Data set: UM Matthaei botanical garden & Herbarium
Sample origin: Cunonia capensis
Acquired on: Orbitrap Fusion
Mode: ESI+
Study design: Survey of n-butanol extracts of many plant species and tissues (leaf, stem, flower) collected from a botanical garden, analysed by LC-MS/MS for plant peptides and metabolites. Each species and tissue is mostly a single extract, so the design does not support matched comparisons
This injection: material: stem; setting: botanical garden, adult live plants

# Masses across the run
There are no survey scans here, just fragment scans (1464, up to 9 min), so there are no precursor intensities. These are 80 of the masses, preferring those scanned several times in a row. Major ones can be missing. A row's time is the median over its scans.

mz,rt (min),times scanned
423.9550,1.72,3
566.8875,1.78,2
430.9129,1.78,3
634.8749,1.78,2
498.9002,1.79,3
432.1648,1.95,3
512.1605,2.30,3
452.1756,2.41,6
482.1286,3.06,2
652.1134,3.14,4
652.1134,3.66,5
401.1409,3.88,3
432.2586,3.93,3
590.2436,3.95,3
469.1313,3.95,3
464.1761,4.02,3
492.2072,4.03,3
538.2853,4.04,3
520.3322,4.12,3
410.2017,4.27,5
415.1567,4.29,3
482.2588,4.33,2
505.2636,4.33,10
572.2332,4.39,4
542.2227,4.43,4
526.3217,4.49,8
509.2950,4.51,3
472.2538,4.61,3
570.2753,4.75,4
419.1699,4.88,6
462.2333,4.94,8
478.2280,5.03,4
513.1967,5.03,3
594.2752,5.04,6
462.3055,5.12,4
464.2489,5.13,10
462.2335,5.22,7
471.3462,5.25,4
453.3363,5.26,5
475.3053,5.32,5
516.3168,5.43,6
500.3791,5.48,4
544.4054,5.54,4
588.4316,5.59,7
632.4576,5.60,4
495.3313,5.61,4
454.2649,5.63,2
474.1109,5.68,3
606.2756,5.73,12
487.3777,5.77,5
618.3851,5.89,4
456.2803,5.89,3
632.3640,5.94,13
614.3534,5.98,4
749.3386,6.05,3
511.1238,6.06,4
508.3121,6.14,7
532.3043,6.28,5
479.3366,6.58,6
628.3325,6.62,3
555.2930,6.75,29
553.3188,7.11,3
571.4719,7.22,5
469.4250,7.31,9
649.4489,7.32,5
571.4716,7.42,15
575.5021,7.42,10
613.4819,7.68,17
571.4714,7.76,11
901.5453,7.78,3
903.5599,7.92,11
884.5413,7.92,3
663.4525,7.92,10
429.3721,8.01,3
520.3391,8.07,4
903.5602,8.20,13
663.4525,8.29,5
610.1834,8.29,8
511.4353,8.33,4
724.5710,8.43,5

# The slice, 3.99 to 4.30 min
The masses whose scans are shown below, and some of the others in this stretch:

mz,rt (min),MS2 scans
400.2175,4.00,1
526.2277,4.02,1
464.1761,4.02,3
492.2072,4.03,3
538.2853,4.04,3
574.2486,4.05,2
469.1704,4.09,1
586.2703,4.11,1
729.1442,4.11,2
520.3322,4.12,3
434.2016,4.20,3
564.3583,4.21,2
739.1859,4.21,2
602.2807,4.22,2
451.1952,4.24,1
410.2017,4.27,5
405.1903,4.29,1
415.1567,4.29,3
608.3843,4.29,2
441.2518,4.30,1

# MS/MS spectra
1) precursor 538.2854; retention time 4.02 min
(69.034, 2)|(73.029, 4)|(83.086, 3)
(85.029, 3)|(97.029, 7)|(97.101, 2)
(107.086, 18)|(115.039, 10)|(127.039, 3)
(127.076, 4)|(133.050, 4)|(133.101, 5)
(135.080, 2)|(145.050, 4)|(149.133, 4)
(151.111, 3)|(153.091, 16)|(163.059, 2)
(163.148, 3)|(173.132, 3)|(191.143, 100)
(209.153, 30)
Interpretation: [M+NH4]+ of C24H40O12; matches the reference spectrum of CC(C=CC1(O)C(C)CC(=O)CC1(C)C)OC1OC(COC2OCC(O)C(O)C2O)C(O)C(O)C1O. No standard was run, so an isomer is possible. Class: Lipids and lipid-like molecules > Fatty Acyls.
Assigned peaks: 209.153 = C13H21O2+; 191.143 = C13H19O+; 173.132 = C13H17+; 163.148 = C12H19+; 153.091 = C9H13O2+; 151.111 = C10H15O+; 149.133 = C11H17+; 135.080 = C9H11O+; 133.101 = C10H13+; 133.050 = C5H9O4+; 127.076 = C7H11O2+; 115.039 = C5H7O3+; 107.086 = C8H11+; 97.029 = C5H5O2+; 85.029 = C4H5O2+; 69.034 = C4H5O+

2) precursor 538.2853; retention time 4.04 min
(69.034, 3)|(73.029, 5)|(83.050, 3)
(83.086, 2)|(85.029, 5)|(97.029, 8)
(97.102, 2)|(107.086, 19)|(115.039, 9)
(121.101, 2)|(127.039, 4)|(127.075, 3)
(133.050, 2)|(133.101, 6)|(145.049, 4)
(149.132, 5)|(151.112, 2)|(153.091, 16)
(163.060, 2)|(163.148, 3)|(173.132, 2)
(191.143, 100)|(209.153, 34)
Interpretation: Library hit: CC(C=CC1(O)C(C)CC(=O)CC1(C)C)OC1OC(COC2OCC(O)C(O)C2O)C(O)C(O)C1O; C24H40O12; [M+NH4]+. Isomers are not excluded. Class: Lipids and lipid-like molecules > Fatty Acyls.
Assigned peaks: 209.153 = C13H21O2+; 191.143 = C13H19O+; 173.132 = C13H17+; 163.148 = C12H19+; 153.091 = C9H13O2+; 151.112 = C10H15O+; 149.132 = C11H17+; 133.101 = C10H13+; 133.050 = C5H9O4+; 127.075 = C7H11O2+; 121.101 = C9H13+; 115.039 = C5H7O3+; 107.086 = C8H11+; 97.029 = C5H5O2+; 85.029 = C4H5O2+; 83.050 = C5H7O+; 69.034 = C4H5O+

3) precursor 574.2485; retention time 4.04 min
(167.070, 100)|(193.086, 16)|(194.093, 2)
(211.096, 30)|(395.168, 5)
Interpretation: C26H40NO13+; most likely C26H36O13 as [M+NH4]+. No structure assigned. (p = 0.97).
Assigned peaks: 211.096 = C11H15O4+; 193.086 = C11H13O3+; 167.070 = C9H11O3+

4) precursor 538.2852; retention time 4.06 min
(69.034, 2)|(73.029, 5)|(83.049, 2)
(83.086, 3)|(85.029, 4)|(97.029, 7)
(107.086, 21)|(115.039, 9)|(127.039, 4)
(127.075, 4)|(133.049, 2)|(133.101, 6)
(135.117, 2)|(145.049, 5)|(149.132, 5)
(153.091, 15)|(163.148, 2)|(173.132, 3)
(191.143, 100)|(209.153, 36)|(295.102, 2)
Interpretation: C24H40O12, [M+NH4]+, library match (level 2). SMILES C(=CC1(O)C(C)CC(=O)CC1(C)C)C(C)OC1OC(COC2OCC(O)C(O)C2O)C(O)C(O)C1O Isomers are not excluded. Compound class: Lipids and lipid-like molecules > Fatty Acyls.
Assigned peaks: 295.102 = C11H19O9+; 209.153 = C13H21O2+; 191.143 = C13H19O+; 173.132 = C13H17+; 163.148 = C12H19+; 153.091 = C9H13O2+; 149.132 = C11H17+; 135.117 = C10H15+; 133.101 = C10H13+; 133.049 = C5H9O4+; 127.075 = C7H11O2+; 115.039 = C5H7O3+; 107.086 = C8H11+; 97.029 = C5H5O2+; 85.029 = C4H5O2+; 83.049 = C5H7O+; 69.034 = C4H5O+

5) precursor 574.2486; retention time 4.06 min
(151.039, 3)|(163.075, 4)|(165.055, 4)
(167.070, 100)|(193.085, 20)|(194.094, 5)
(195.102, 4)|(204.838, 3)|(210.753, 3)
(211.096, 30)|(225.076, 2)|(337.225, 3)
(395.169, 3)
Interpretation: C26H40NO13+; most likely C26H36O13 as [M+NH4]+. No structure assigned. (p = 0.96).
Assigned peaks: 211.096 = C11H15O4+; 193.085 = C11H13O3+; 167.070 = C9H11O3+

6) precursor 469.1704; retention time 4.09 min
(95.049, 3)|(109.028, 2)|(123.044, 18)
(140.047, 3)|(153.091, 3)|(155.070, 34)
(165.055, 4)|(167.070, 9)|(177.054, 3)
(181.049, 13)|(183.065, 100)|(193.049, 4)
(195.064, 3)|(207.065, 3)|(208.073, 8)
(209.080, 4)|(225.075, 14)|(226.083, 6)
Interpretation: Composition C22H29O11+; not identified further. (p = 0.98).
Assigned peaks: 225.075 = C11H13O5+; 209.080 = C11H13O4+; 183.065 = C9H11O4+; 181.049 = C9H9O4+; 167.070 = C9H11O3+; 155.070 = C8H11O3+; 123.044 = C7H7O2+

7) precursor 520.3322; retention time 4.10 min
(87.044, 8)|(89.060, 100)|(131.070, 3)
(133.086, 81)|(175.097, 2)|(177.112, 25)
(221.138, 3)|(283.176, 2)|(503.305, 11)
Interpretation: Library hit: undecaethylene glycol; C22H46O12; [M+NH4]+; C(COCCO)OCCOCCOCCOCCOCCOCCOCCOCCOCCO. Belongs to Organooxygen compounds.
Assigned peaks: 503.305 = C22H47O12+ loss of NH3; 221.138 = C10H21O5+ (*CCOCCOCCOCCOCCO); 177.112 = C8H17O4+ (*CCOCCOCCOCCO); 175.097 = C8H15O4+; 133.086 = C6H13O3+ (*CCOCCOCCO); 131.070 = C6H11O3+; 89.060 = C4H9O2+ (*CCOCCO); 87.044 = C4H7O2+

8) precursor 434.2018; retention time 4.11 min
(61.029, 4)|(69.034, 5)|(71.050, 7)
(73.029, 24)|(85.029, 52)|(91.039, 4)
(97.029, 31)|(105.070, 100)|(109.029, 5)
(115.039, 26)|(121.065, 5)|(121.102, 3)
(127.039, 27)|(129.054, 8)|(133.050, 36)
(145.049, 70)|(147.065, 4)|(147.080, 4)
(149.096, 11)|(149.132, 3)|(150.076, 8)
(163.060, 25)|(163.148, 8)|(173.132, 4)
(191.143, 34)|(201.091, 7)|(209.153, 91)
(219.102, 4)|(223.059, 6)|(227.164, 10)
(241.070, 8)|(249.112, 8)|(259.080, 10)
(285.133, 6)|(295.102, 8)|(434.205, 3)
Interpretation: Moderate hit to Phenylethyl primeveroside, OC1COC(OCC2OC(OCCc3ccccc3)C(O)C(O)C2O)C(O)C1O; C19H28O10 as [M+NH4]+. The formula is firmer than the structure. Ambiguous: Glucopyranoside, 2-phenylethyl 2-O-beta-D-xylopyranosyl- (OCC1OC(OCCc2ccccc2)C(OC2OCC(O)C(O)C2O)C(O)C1O) fits too. Belongs to Organic oxygen compounds / Organooxygen compounds.
Assigned peaks: 434.205 = C19H32NO10+ (precursor); 295.102 = C11H19O9+; 285.133 = C14H21O6+; 259.080 = C11H15O7+; 241.070 = C11H13O6+; 223.059 = C11H11O5+; 219.102 = C13H15O3+; 201.091 = C13H13O2+; 163.060 = C6H11O5+; 150.076 = C5H12NO4+; 147.080 = C10H11O+; 145.049 = C6H9O4+; 133.050 = C5H9O4+; 127.039 = C6H7O3+; 115.039 = C5H7O3+; 109.029 = C6H5O2+; 105.070 = C8H9+; 97.029 = C5H5O2+; 91.039 = C3H7O3+; 85.029 = C4H5O2+; 73.029 = C3H5O2+; 69.034 = C4H5O+; 61.029 = C2H5O2+

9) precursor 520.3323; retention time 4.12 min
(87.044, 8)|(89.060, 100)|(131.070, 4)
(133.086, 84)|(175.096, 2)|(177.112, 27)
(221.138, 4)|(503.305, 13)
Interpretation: [M+NH4]+ of undecaethylene glycol (C22H46O12); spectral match. OCCOCCOCCOCCOCCOCCOCCOCCOCCOCCOCCO. Compound class: Organooxygen compounds.
Assigned peaks: 503.305 = C22H47O12+ loss of NH3; 221.138 = C10H21O5+ (*CCOCCOCCOCCOCCO); 177.112 = C8H17O4+ (*CCOCCOCCOCCO); 175.096 = C8H15O4+; 133.086 = C6H13O3+ (*CCOCCOCCO); 131.070 = C6H11O3+; 89.060 = C4H9O2+ (*CCOCCO); 87.044 = C4H7O2+

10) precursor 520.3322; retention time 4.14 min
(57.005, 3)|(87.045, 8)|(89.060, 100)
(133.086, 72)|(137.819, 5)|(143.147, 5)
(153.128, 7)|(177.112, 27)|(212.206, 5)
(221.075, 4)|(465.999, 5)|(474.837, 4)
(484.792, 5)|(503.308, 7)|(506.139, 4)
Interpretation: [M+NH4]+ of C22H46O12: undecaethylene glycol, OCCOCCOCCOCCOCCOCCOCCOCCOCCOCCOCCO. (p = 0.94). Likely class: Organooxygen compounds.
Assigned peaks: 177.112 = C8H17O4+ (*CCOCCOCCOCCO); 153.128 = C10H17O+; 133.086 = C6H13O3+ (*CCOCCOCCO); 89.060 = C4H9O2+ (*CCOCCO); 87.045 = C4H7O2+
Chance of each structure for C22H46O12 [M+NH4]+: undecaethylene glycol, OCCOCCOCCOCCOCCOCCOCCOCCOCCOCCOCCO (0.94); something else (0.06)

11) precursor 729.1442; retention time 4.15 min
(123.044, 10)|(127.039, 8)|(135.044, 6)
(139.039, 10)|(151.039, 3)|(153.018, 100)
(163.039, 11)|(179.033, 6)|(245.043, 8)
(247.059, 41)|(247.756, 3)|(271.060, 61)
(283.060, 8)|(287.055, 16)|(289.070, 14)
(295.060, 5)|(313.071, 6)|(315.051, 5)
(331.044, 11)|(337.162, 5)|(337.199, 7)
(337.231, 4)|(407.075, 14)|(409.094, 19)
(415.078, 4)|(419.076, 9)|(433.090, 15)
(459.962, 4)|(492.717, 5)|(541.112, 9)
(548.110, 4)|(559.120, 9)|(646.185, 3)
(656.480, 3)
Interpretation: C37H29O16+; most likely C37H28O16 as [M+H]+. No structure assigned. (p = 0.78).
Assigned peaks: 541.112 = C30H21O10+; 419.076 = C23H15O8+; 407.075 = C22H15O8+; 331.044 = C16H11O8+; 315.051 = C16H11O7+; 313.071 = C17H13O6+; 295.060 = C17H11O5+; 289.070 = C15H13O6+; 287.055 = C15H11O6+; 283.060 = C16H11O5+; 271.060 = C15H11O5+; 245.043 = C13H9O5+; 179.033 = C9H7O4+; 163.039 = C9H7O3+; 153.018 = C7H5O4+; 139.039 = C7H7O3+; 135.044 = C8H7O2+; 127.039 = C6H7O3+; 123.044 = C7H7O2+

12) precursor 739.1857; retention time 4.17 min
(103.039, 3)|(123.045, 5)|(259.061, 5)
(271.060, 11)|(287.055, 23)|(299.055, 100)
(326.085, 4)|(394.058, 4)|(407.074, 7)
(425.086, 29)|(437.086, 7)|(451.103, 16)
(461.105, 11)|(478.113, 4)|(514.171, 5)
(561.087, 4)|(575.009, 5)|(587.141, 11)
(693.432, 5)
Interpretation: Tentatively OCC1OC(OC2C3c4c(O)cc(O)cc4OC2(c2ccc(O)c(O)c2)Oc2cc(O)c4c(c23)OC(c2ccc(O)c(O)c2)C(O)C4)C(O)C(O)C1O or a related isomer (C36H34O17, [M+H]+). (p = 0.52). Likely class: Flavonoids.
Assigned peaks: 587.141 = C28H27O14+; 561.087 = C25H21O15+; 451.103 = C24H19O9+; 437.086 = C23H17O9+; 425.086 = C22H17O9+; 299.055 = C16H11O6+; 287.055 = C15H11O6+; 271.060 = C15H11O5+; 259.061 = C14H11O5+; 123.045 = C7H7O2+
Chance of each structure for C36H34O17 [M+H]+: OCC1OC(OC2C3c4c(O)cc(O)cc4OC2(c2ccc(O)c(O)c2)Oc2cc(O)c4c(c23)OC(c2ccc(O)c(O)c2)C(O)C4)C(O)C(O)C1O (0.13); OCC1OC(Oc2cc(O)c3c(c2)OC2(c4ccc(O)c(O)c4)Oc4cc(O)c5c(c4C3C2O)OC(c2ccc(O)c(O)c2)C(O)C5)C(O)C(O)C1O (in silico) (0.04); something else (0.83)

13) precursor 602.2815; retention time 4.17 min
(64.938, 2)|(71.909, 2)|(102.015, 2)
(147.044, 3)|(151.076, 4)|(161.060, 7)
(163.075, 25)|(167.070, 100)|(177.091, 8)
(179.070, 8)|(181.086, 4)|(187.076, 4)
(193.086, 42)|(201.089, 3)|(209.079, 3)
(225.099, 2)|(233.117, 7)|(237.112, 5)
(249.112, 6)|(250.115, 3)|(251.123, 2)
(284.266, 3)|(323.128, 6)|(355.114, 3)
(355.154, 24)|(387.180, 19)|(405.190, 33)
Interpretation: Tentatively COc1cc(CC(CO)C(COC2OC(CO)C(O)C(O)C2O)Cc2cc(OC)c(O)c(OC)c2)cc(OC)c1O or a related isomer (C28H40O13, [M+NH4]+). (p = 0.51). Likely class: Lignan glycosides.
Assigned peaks: 405.190 = C22H29O7+; 323.128 = C20H19O4+; 249.112 = C14H17O4+; 237.112 = C13H17O4+; 233.117 = C14H17O3+; 193.086 = C11H13O3+; 179.070 = C10H11O3+; 177.091 = C11H13O2+; 167.070 = C9H11O3+; 163.075 = C10H11O2+; 161.060 = C10H9O2+
Chance of each structure for C28H40O13 [M+NH4]+: COc1cc(CC(CO)C(COC2OC(CO)C(O)C(O)C2O)Cc2cc(OC)c(O)c(OC)c2)cc(OC)c1O (0.23); COCC(Cc1cc(OC)c(O)c(OC)c1)C(COC1OC(CO)C(O)C(O)C1O)Cc1cc(O)c(O)c(OC)c1 (0.04); COc1cc(CC(CO)C(CO)Cc2cc(OC)c(OC3OC(CO)C(O)C(O)C3O)c(OC)c2)cc(OC)c1O (0.03); something else (0.70)

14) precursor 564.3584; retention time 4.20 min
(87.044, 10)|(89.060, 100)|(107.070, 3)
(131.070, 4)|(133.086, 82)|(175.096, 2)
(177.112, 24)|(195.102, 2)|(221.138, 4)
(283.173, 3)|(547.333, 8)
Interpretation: Level 2: dodecaethylene glycol | C24H50O13 | [M+NH4]+ | OCCOCCOCCOCCOCCOCCOCCOCCOCCOCCOCCOCCO. Class: Organic oxygen compounds > Organooxygen compounds.
Assigned peaks: 547.333 = C24H51O13+ loss of NH3; 221.138 = C10H21O5+ (*CCOCCOCCOCCOCCO); 177.112 = C8H17O4+ (*CCOCCOCCOCCO); 175.096 = C8H15O4+; 133.086 = C6H13O3+ (*CCOCCOCCO); 131.070 = C6H11O3+; 89.060 = C4H9O2+ (*CCOCCO); 87.044 = C4H7O2+

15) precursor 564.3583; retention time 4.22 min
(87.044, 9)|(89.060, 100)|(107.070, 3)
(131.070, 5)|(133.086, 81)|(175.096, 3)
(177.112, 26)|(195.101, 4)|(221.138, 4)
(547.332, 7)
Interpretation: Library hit: dodecaethylene glycol; C24H50O13; [M+NH4]+; O(CCOCCO)CCOCCOCCOCCOCCOCCOCCOCCOCCOCCO. Belongs to Organic oxygen compounds / Organooxygen compounds.
Assigned peaks: 547.332 = C24H51O13+ loss of NH3; 221.138 = C10H21O5+ (*CCOCCOCCOCCOCCO); 177.112 = C8H17O4+ (*CCOCCOCCOCCO); 175.096 = C8H15O4+; 133.086 = C6H13O3+ (*CCOCCOCCO); 131.070 = C6H11O3+; 89.060 = C4H9O2+ (*CCOCCO); 87.044 = C4H7O2+

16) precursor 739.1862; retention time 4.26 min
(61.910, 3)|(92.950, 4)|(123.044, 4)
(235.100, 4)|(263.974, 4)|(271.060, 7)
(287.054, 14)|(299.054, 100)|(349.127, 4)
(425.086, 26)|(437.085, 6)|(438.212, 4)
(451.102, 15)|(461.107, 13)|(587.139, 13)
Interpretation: Tentatively OCC1OC(OC2C3c4c(O)cc(O)cc4OC2(c2ccc(O)c(O)c2)Oc2cc(O)c4c(c23)OC(c2ccc(O)c(O)c2)C(O)C4)C(O)C(O)C1O or a related isomer (C36H34O17, [M+H]+). (p = 0.52). Likely class: Flavonoids.
Assigned peaks: 587.139 = C28H27O14+; 461.107 = C22H21O11+; 451.102 = C24H19O9+; 425.086 = C22H17O9+; 299.054 = C16H11O6+; 287.054 = C15H11O6+; 271.060 = C15H11O5+; 123.044 = C7H7O2+
Chance of each structure for C36H34O17 [M+H]+: OCC1OC(OC2C3c4c(O)cc(O)cc4OC2(c2ccc(O)c(O)c2)Oc2cc(O)c4c(c23)OC(c2ccc(O)c(O)c2)C(O)C4)C(O)C(O)C1O (0.13); OCC1OC(Oc2cc(O)c3c(c2)OC2(c4ccc(O)c(O)c4)Oc4cc(O)c5c(c4C3C2O)OC(c2ccc(O)c(O)c2)C(O)C5)C(O)C(O)C1O (in silico) (0.04); something else (0.83)

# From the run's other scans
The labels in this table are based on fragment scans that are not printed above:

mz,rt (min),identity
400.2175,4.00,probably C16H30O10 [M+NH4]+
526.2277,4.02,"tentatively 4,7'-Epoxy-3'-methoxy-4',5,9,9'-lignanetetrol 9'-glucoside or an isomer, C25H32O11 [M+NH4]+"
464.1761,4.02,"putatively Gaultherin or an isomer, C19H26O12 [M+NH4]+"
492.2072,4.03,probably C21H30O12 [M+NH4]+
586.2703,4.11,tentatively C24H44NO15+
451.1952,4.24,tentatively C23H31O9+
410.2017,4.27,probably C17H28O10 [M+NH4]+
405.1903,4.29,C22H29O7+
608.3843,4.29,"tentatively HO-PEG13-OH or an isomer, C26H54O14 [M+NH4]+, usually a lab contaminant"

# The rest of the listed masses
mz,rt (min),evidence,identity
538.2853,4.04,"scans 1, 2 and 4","putatively CC(C=CC1(O)C(C)CC(=O)CC1(C)C)OC1OC(COC2OCC(O)C(O)C2O)C(O)C(O)C1O or an isomer, C24H40O12 [M+NH4]+"
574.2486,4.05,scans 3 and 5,probably C26H36O13 [M+NH4]+
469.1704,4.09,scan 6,C22H29O11+
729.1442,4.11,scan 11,probably C37H28O16 [M+H]+
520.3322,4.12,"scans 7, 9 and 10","putatively undecaethylene glycol, C22H46O12 [M+NH4]+, usually a lab contaminant"
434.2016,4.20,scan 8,"tentatively Phenylethyl primeveroside or an isomer, C19H28O10 [M+NH4]+"
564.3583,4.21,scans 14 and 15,"putatively dodecaethylene glycol, C24H50O13 [M+NH4]+, usually a lab contaminant"
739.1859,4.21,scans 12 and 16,"tentatively OCC1OC(OC2C3c4c(O)cc(O)cc4OC2(c2ccc(O)c(O)c2)Oc2cc(O)c4c(c23)OC(c2ccc(O)c(O)c2)C(O)C4)C(O)C(O)C1O or an isomer, C36H34O17 [M+H]+"
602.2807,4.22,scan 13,"tentatively COc1cc(CC(CO)C(COC2OC(CO)C(O)C(O)C2O)Cc2cc(OC)c(O)c(OC)c2)cc(OC)c1O or an isomer, C28H40O13 [M+NH4]+"
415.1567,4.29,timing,probably [M+Na]+ of the molecule that gives 410.2017 (C17H28O10)
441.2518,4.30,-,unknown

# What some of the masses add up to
- At 4.27 min, 2 masses probably come from one molecule, C17H28O10: 410.2017 [M+NH4]+ and 415.1567 [M+Na]+.